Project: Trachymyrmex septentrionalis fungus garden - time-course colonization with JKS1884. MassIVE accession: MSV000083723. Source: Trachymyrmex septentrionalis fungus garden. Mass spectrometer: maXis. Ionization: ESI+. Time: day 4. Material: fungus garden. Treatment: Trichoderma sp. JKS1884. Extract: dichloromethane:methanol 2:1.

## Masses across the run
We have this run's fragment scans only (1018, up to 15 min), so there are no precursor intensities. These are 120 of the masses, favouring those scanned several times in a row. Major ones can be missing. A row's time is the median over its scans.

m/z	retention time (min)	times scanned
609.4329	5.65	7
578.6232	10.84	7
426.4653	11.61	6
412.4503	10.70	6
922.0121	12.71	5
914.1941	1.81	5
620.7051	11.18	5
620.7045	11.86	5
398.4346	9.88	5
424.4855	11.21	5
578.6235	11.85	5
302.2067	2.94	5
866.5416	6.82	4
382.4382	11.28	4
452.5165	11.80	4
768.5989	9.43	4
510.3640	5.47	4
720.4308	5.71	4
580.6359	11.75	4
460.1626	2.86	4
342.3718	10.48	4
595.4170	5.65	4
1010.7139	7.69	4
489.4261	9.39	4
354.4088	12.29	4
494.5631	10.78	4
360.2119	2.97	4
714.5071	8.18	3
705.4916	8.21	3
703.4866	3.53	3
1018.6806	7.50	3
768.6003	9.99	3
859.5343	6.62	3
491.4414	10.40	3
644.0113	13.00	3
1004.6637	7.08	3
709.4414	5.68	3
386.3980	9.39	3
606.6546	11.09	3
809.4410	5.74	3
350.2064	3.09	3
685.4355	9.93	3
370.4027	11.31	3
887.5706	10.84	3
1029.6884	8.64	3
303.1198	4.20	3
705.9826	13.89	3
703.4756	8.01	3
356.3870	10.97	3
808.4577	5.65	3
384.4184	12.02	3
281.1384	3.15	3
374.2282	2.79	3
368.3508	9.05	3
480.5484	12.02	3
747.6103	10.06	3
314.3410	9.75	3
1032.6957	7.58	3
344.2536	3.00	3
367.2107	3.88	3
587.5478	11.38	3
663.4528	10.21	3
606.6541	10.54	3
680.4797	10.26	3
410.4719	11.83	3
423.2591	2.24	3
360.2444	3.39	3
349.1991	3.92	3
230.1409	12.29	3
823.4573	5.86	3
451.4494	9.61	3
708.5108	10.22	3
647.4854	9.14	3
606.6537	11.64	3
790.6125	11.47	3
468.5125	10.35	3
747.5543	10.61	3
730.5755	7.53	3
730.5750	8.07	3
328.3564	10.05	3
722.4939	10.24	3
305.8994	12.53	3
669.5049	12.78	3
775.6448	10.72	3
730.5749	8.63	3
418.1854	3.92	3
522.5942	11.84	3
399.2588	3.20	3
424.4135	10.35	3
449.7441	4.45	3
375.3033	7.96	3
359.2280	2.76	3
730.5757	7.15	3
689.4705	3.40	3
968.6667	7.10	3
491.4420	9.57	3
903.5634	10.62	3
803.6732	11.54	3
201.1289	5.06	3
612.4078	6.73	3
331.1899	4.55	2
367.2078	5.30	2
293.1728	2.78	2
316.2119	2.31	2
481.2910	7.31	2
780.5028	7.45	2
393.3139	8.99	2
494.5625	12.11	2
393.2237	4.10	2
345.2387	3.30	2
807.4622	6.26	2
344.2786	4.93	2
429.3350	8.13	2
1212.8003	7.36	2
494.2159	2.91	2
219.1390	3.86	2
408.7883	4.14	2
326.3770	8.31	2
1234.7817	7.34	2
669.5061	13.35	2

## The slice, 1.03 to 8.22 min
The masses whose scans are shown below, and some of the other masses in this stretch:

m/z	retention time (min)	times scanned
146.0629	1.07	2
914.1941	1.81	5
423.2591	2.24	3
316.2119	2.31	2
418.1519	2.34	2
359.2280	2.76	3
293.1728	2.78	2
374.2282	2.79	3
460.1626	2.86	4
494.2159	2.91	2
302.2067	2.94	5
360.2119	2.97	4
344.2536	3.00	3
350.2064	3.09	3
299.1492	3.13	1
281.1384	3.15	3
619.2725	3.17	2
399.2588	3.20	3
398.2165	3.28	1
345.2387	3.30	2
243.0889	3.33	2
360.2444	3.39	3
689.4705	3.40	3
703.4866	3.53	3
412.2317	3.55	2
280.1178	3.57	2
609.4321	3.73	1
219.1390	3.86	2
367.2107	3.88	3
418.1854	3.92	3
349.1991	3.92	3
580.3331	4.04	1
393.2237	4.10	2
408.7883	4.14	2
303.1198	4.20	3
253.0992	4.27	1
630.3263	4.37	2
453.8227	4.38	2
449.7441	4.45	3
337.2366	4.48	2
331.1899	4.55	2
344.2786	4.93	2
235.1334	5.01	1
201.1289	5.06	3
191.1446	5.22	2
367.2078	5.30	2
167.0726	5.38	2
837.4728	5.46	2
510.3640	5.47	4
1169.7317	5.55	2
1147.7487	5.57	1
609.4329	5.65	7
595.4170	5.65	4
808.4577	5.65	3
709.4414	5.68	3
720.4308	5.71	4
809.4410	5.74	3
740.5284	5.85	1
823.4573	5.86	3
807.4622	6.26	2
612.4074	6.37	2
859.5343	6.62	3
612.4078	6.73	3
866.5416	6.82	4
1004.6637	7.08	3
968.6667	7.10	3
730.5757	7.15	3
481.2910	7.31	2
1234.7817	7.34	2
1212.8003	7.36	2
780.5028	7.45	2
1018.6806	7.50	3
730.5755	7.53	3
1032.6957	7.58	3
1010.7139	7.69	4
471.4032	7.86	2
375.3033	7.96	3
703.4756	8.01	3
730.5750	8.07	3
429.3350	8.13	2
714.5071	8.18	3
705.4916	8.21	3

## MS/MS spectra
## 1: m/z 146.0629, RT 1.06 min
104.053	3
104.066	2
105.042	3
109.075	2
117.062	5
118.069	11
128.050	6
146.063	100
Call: Ion formula C6H12NOS+; adduct and structure open. (p = 0.99).
Peak formulas, by exact mass:
104.053: C4H10NS+
118.069: C5H12NS+
146.063: precursor

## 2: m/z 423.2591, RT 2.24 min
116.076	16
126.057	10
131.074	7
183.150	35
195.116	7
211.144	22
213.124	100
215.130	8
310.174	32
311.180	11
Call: C21H35N4O5+; most likely C21H34N4O5 as [M+H]+. No structure assigned. (p = 0.94). Likely class: Polypeptides.
Possible structures for C21H34N4O5 [M+H]+ (probability):
CC(C)CC(N)C(=O)N1CCCC1C(=O)N1CCCC1C(=O)N1CCCC1C(=O)O (in silico): 10%
CCC(C)C(N)C(=O)N1CCCC1C(=O)N1CCCC1C(=O)N1CCCC1C(=O)O (in silico): 9%
other: 81%
Peak formulas, by exact mass:
183.150: C10H19N2O+
211.144: C11H19N2O2+
213.124: C10H17N2O3+

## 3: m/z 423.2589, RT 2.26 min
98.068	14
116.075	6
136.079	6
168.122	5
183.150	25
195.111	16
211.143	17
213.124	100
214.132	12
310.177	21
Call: C21H35N4O5+; most likely C21H34N4O5 as [M+H]+. No structure assigned. (p = 0.95). Likely class: Polypeptides.
Possible structures for C21H34N4O5 [M+H]+ (probability):
CC(C)CC(N)C(=O)N1CCCC1C(=O)N1CCCC1C(=O)N1CCCC1C(=O)O (in silico): 10%
CCC(C)C(N)C(=O)N1CCCC1C(=O)N1CCCC1C(=O)N1CCCC1C(=O)O (in silico): 9%
other: 81%
Peak formulas, by exact mass:
183.150: C10H19N2O+
213.124: C10H17N2O3+
310.177: C15H24N3O4+

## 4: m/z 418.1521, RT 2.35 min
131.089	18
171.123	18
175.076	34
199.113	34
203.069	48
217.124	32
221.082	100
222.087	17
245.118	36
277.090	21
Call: Ion C17H18F2N9O2+; neutral C17H17F2N9O2, RDBE 13; structure open.
Peak formulas, by exact mass:
221.082: C13H9N4+
245.118: C8H14FN6O2+

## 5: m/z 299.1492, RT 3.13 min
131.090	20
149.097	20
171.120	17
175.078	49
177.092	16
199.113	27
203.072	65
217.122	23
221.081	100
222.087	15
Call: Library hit: Hydroheptilidic-acid; C15H22O6; [M+H]+; CC(C)C1CCC2(O)COC(=O)C2C1C=C(CO)C(=O)O.
Peak formulas, by exact mass:
149.097: C10H13O+
177.092: C11H13O2+
199.113: C14H15O+
203.072: C12H11O3+
221.081: C12H13O4+

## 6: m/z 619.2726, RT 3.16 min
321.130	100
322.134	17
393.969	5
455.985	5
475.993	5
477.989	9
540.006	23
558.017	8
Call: Comes out with scan 5, and together they fit one molecule, C15H22O6, as [M+H]+ there and [2M+Na]+ here. The ion is then C30H44NaO12+.
Peak formulas, by exact mass:
321.130: C24H17O+

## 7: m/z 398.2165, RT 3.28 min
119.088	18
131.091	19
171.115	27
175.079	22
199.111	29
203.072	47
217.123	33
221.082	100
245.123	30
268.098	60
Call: Ion formula C20H32NO7+; adduct and structure open.

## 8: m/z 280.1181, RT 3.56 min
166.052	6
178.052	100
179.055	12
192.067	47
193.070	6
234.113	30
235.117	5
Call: Ion formula C14H18NO5+; adduct and structure open. (p = 1.00). Likely class: Carboxylic acids and derivatives.
Peak formulas, by exact mass:
166.052: C8H8NO3+
178.052: C9H8NO3+
192.067: C10H10NO3+
234.113: C13H16NO3+

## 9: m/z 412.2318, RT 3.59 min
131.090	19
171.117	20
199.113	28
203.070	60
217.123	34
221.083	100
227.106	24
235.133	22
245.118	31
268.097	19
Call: Ion formula C21H34NO7+; adduct and structure open. (p = 0.94).
Peak formulas, by exact mass:
171.117: C13H15+
199.113: C14H15O+
203.070: C12H11O3+
217.123: C14H17O2+
221.083: C12H13O4+
235.133: C14H19O3+
268.097: C13H16O6+•

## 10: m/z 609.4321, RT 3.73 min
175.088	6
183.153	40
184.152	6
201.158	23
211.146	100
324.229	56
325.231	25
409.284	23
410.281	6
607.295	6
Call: C31H57N6O6+; most likely C31H56N6O6 as [M+H]+. No structure assigned. (p = 0.78).
Possible structures for C31H56N6O6 [M+H]+ (probability):
CCC(C)C(NC(=O)C1CCCN1)C(=O)NC(CC(C)C)C(=O)NC(C)(C)C(=O)N1CCCC1C(=O)NC(CO)C(C)C: 12%
other: 88%
Peak formulas, by exact mass:
175.088: C10H11N2O+
211.146: C11H19N2O2+
324.229: C17H30N3O3+
409.284: C21H37N4O4+

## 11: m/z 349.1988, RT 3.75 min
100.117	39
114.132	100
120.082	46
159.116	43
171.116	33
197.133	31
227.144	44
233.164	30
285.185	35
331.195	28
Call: Losses from the precursor: CH2O2 + H2O to 285.185. By mass alone: 120.082 C8H10N+.

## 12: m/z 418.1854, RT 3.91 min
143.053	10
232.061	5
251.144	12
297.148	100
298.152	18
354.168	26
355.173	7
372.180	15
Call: C22H28NO7+; most likely C22H27NO7 as [M+H]+. No structure assigned. (p = 0.93).
Peak formulas, by exact mass:
232.061: C12H10NO4+
251.144: C18H19O+
297.148: C19H21O3+
354.168: C18H26O7+•
372.180: C21H26NO5+

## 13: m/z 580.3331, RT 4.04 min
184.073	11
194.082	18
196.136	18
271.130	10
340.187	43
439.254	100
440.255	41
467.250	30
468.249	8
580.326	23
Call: C28H46N5O8+; most likely C28H45N5O8 as [M+H]+. No structure assigned. (p = 0.95). Likely class: Peptidomimetics.
Peak formulas, by exact mass:
194.082: C10H12NO3+
271.130: C12H19N2O5+
340.187: C16H26N3O5+
439.254: C21H35N4O6+
467.250: C22H35N4O7+

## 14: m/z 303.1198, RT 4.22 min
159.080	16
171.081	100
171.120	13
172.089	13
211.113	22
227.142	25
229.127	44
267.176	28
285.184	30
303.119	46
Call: Ion formula C15H20NaO5+; adduct and structure open. (p = 0.92).
Peak formulas, by exact mass:
171.081: C12H11O+
172.089: C12H12O+•
211.113: C15H15O+
303.119: precursor

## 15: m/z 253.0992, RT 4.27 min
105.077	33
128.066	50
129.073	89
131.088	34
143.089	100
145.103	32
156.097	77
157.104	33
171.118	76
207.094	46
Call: Tentative formulas, best first: C12H17N2O2S+ 0.62. If right, neutral C12H16N2O2S, [M+H]+. If C12H17N2O2S+: fragment formulas: 145.103 C11H13+, 143.089 C8H15S+, 129.073 C7H13S+.

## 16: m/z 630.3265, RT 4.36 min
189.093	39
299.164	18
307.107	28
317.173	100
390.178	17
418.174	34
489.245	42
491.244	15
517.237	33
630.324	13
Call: C29H49ClN5O8+; most likely C29H48ClN5O8 as [M+H]+. No structure assigned. (p = 0.95). Likely class: Peptidomimetics.
Peak formulas, by exact mass:
189.093: C12H13O2+
390.178: C12H29ClN5O7+
491.244: C24H40ClO8+
630.324: precursor

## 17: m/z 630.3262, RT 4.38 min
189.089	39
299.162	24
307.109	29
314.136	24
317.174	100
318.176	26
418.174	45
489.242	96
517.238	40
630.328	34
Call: C29H49ClN5O8+; most likely C29H48ClN5O8 as [M+H]+. No structure assigned. (p = 0.91). Likely class: Peptidomimetics.
Peak formulas, by exact mass:
189.089: C7H13N2O4+
517.238: C27H36ClN3O5+•
630.328: precursor

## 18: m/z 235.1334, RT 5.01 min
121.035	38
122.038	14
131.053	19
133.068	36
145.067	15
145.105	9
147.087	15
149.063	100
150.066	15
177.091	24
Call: Ion formula C14H19O3+; adduct and structure open. A better scan would help confirm this. Some main peaks are unassigned, so the spectrum may be mixed.

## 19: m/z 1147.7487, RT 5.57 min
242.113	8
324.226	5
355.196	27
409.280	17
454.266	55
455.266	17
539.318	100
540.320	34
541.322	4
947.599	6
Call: Level 3: related to the [M+H]+ ion of Trichodermide D, CCC(C)C(NC(=O)C(CCC(N)=O)NC(=O)C(C)(C)NC(C)=O)C(=O)NC(C(=O)NC(C)(C)C(=O)N1CCCC1C(=O)NC(C(=O)NC(CC(C)C)C(=O)NC(C)(C)C(=O)N1CCCC1C(=O)NC(CO)C(C)C)C(C)CC)C(C)C, with -CH2 (-14.0157 Da). That gives C56H98N12O13 ([M+H]+). Reads as one CH2 fewer (demethylated form or lower homolog).

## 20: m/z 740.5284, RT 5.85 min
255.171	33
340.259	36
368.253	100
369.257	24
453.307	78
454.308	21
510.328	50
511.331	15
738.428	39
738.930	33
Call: C37H70N7O8+; most likely C37H69N7O8 as [M+H]+. No structure assigned. (p = 0.91). Likely class: Polypeptides.
Peak formulas, by exact mass:
255.171: C13H23N2O3+
368.253: C14H34N5O6+
510.328: C20H44N7O8+

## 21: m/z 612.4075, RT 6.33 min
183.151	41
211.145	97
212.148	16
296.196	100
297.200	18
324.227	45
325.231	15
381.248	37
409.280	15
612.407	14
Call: Ion formula C29H54N7O7+; adduct and structure open. (p = 0.90).
Peak formulas, by exact mass:
183.151: C10H19N2O+
211.145: C11H19N2O2+
381.248: C14H33N6O6+
409.280: C16H37N6O6+
612.407: precursor

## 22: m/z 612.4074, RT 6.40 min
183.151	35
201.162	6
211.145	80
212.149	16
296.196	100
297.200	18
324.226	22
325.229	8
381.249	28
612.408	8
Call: Ion formula C29H54N7O7+; adduct and structure open. (p = 0.90).
Peak formulas, by exact mass:
183.151: C10H19N2O+
201.162: C10H21N2O2+
211.145: C11H19N2O2+
324.226: C12H30N5O5+
612.408: precursor

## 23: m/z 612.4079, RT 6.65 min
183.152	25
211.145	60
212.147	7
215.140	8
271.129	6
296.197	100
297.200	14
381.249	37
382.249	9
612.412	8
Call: Ion formula C29H54N7O7+; adduct and structure open. (p = 0.90).
Peak formulas, by exact mass:
211.145: C11H19N2O2+
215.140: C10H19N2O3+
271.129: C12H19N2O5+
612.412: precursor

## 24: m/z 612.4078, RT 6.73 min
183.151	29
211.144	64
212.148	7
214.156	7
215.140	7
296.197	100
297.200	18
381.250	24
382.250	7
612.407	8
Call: Ion formula C29H54N7O7+; adduct and structure open. (p = 0.90).
Peak formulas, by exact mass:
211.144: C11H19N2O2+
214.156: C10H20N3O2+
215.140: C10H19N2O3+
612.407: precursor

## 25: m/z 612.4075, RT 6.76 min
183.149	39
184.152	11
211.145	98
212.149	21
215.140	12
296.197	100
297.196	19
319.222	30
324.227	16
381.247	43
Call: Ion formula C29H54N7O7+; adduct and structure open. (p = 0.90).
Peak formulas, by exact mass:
211.145: C11H19N2O2+
215.140: C10H19N2O3+
324.227: C12H30N5O5+
381.247: C14H33N6O6+

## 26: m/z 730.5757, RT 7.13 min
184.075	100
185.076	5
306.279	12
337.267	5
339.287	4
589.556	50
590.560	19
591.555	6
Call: Ion formula C41H81NO7P+; adduct and structure open. (p = 0.99). Likely class: Glycerophospholipids.
Peak formulas, by exact mass:
184.075: C5H15NO4P+
306.279: C20H36NO+
589.556: C39H73O3+

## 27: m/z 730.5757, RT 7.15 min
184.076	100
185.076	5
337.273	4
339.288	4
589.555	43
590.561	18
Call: Ion formula C41H81NO7P+; adduct and structure open. (p = 0.99). Likely class: Glycerophospholipids.
Peak formulas, by exact mass:
589.555: C39H73O3+

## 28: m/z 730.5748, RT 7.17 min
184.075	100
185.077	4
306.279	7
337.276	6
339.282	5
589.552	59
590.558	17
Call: Ion formula C41H81NO7P+; adduct and structure open. (p = 0.99).
Peak formulas, by exact mass:
184.075: C5H15NO4P+
337.276: C21H37O3+

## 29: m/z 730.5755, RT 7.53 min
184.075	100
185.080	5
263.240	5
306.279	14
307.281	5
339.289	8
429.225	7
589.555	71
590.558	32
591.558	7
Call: Ion formula C41H81NO7P+; adduct and structure open. (p = 0.99). Likely class: Glycerophospholipids.
Peak formulas, by exact mass:
263.240: C18H31O+
306.279: C20H36NO+
589.555: C39H73O3+

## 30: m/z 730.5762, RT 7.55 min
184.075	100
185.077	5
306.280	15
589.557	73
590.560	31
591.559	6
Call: Ion formula C41H81NO7P+; adduct and structure open. (p = 0.99). Likely class: Glycerophospholipids.
Peak formulas, by exact mass:
184.075: C5H15NO4P+
306.280: C20H36NO+
589.557: C39H73O3+

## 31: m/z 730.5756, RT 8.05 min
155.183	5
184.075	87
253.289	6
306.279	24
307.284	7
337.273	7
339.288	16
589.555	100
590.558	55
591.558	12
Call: Ion formula C41H81NO7P+; adduct and structure open. (p = 1.00).
Peak formulas, by exact mass:
184.075: C5H15NO4P+
253.289: C18H37+
306.279: C20H36NO+
589.555: C39H73O3+

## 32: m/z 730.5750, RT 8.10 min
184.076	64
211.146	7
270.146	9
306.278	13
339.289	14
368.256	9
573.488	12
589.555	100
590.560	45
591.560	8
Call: Ion formula C41H81NO7P+; adduct and structure open. (p = 1.00). Likely class: Glycerophospholipids.
Peak formulas, by exact mass:
184.076: C12H10NO+
211.146: C9H24O3P+
270.146: C10H25NO5P+
339.289: C21H39O3+
368.256: C17H39NO5P+
589.555: C39H73O3+

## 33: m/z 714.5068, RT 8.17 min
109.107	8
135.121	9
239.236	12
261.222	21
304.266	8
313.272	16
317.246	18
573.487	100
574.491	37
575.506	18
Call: [M+H]+ of PE 34:3, C39H72NO8P (rule-based lipid annotation). Sum composition; the individual chains are not resolved.
Peak formulas, by exact mass:
261.222: C18H29O+
304.266: C20H34NO+
573.487: C37H65O4+
575.506: C37H67O4+

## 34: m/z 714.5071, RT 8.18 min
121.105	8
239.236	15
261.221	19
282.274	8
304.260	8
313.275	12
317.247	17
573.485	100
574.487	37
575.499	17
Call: Lipid: PE 34:3 (C39H72NO8P, [M+H]+).
Peak formulas, by exact mass:
313.275: C19H37O3+
317.247: C21H33O2+

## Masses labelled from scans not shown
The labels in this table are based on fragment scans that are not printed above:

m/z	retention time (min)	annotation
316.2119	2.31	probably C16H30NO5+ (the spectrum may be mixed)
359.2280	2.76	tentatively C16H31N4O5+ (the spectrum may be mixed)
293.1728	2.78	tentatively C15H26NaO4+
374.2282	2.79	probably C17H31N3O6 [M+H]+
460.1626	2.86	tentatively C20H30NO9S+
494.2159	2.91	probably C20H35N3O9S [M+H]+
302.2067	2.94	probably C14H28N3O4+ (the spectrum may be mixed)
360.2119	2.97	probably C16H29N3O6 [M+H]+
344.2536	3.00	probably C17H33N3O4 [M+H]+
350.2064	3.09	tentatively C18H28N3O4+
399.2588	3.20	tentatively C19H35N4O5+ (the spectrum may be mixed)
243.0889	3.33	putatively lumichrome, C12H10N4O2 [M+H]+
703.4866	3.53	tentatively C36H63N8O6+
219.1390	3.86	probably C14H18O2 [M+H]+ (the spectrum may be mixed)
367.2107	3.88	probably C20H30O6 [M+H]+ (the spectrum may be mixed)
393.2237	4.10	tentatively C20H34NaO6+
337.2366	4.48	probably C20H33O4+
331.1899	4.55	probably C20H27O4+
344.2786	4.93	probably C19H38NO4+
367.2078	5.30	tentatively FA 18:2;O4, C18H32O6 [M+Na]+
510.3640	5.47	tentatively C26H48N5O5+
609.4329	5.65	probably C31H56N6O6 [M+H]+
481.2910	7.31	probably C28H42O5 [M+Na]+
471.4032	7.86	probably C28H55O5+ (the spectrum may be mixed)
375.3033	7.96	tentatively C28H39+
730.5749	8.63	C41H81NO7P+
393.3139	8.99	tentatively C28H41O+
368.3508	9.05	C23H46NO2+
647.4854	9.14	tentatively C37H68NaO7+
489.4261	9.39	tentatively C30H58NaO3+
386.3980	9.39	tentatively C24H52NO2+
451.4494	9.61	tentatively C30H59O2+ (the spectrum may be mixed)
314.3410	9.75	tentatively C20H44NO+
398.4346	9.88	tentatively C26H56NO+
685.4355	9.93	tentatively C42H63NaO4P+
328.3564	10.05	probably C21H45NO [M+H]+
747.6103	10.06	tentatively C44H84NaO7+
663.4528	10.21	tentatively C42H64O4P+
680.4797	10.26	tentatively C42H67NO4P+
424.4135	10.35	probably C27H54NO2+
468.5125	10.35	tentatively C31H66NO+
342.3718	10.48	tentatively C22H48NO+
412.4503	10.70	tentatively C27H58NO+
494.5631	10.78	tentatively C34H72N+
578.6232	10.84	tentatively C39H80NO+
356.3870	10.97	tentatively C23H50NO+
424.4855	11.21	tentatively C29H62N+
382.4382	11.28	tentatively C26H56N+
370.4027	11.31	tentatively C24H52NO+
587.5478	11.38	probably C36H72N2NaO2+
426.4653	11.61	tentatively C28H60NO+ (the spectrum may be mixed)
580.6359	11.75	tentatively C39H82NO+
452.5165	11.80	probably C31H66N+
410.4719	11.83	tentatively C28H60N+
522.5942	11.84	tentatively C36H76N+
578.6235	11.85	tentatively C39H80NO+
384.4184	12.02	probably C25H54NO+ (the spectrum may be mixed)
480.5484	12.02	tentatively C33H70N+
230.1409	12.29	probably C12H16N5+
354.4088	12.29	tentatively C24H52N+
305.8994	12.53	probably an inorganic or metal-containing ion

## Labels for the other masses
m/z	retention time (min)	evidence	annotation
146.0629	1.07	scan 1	C6H12NOS+
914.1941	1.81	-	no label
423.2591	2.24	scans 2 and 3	probably C21H34N4O5 [M+H]+
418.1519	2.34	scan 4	C17H18F2N9O2+
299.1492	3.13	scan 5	putatively Hydroheptilidic-acid, C15H22O6 [M+H]+
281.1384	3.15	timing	probably [M+H-H2O]+ of the molecule that gives 299.1492 (putatively Hydroheptilidic-acid)
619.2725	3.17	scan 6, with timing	probably [2M+Na]+ of the molecule that gives 299.1492 (putatively Hydroheptilidic-acid)
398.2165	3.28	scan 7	probably C20H32NO7+
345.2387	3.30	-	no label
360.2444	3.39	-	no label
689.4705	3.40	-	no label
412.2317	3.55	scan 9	C21H34NO7+
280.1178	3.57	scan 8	C14H18NO5+
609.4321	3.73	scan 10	probably C31H56N6O6 [M+H]+
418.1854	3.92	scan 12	probably C22H27NO7 [M+H]+
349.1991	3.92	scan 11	no label
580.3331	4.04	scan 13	probably C28H45N5O8 [M+H]+
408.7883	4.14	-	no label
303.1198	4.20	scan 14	C15H20NaO5+
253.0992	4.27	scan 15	no label
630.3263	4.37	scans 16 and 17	probably C29H48ClN5O8 [M+H]+
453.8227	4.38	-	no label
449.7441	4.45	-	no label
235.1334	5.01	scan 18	probably C14H19O3+ (the spectrum may be mixed)
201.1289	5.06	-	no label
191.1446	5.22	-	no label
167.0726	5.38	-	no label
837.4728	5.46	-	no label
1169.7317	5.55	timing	probably [M+Na]+ of the molecule that gives 1147.7487 (C56H98N12O13)
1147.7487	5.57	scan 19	probably C56H98N12O13 [M+H]+
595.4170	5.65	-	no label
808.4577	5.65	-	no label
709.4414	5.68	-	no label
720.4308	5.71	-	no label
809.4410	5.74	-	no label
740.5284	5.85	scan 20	probably C37H69N7O8 [M+H]+
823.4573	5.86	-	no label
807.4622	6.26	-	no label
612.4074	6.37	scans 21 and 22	C29H54N7O7+
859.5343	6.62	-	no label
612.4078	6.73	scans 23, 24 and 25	C29H54N7O7+
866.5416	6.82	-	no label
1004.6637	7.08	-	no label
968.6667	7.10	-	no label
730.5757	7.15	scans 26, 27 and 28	C41H81NO7P+
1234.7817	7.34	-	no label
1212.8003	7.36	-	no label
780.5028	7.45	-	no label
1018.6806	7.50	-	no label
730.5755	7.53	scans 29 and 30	C41H81NO7P+
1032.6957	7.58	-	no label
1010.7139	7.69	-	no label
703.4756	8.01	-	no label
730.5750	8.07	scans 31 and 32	C41H81NO7P+
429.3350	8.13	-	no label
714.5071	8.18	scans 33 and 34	PE 34:3, C39H72NO8P [M+H]+
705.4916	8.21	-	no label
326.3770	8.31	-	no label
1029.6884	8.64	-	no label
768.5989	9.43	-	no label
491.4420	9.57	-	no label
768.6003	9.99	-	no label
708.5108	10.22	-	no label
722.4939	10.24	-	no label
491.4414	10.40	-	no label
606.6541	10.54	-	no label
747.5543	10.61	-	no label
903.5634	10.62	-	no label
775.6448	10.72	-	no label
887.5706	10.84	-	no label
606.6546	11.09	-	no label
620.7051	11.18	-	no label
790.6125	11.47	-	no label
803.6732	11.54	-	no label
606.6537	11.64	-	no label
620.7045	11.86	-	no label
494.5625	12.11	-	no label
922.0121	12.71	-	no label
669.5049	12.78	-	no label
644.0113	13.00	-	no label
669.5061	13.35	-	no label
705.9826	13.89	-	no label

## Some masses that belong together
- At 3.13 min, 3 masses probably come from one molecule, putatively Hydroheptilidic-acid (C15H22O6): 299.1492 [M+H]+, 281.1384 [M+H-H2O]+ and 619.2725 [2M+Na]+.
- At 5.57 min, 2 masses probably come from one molecule, C56H98N12O13: 1147.7487 [M+H]+ and 1169.7317 [M+Na]+.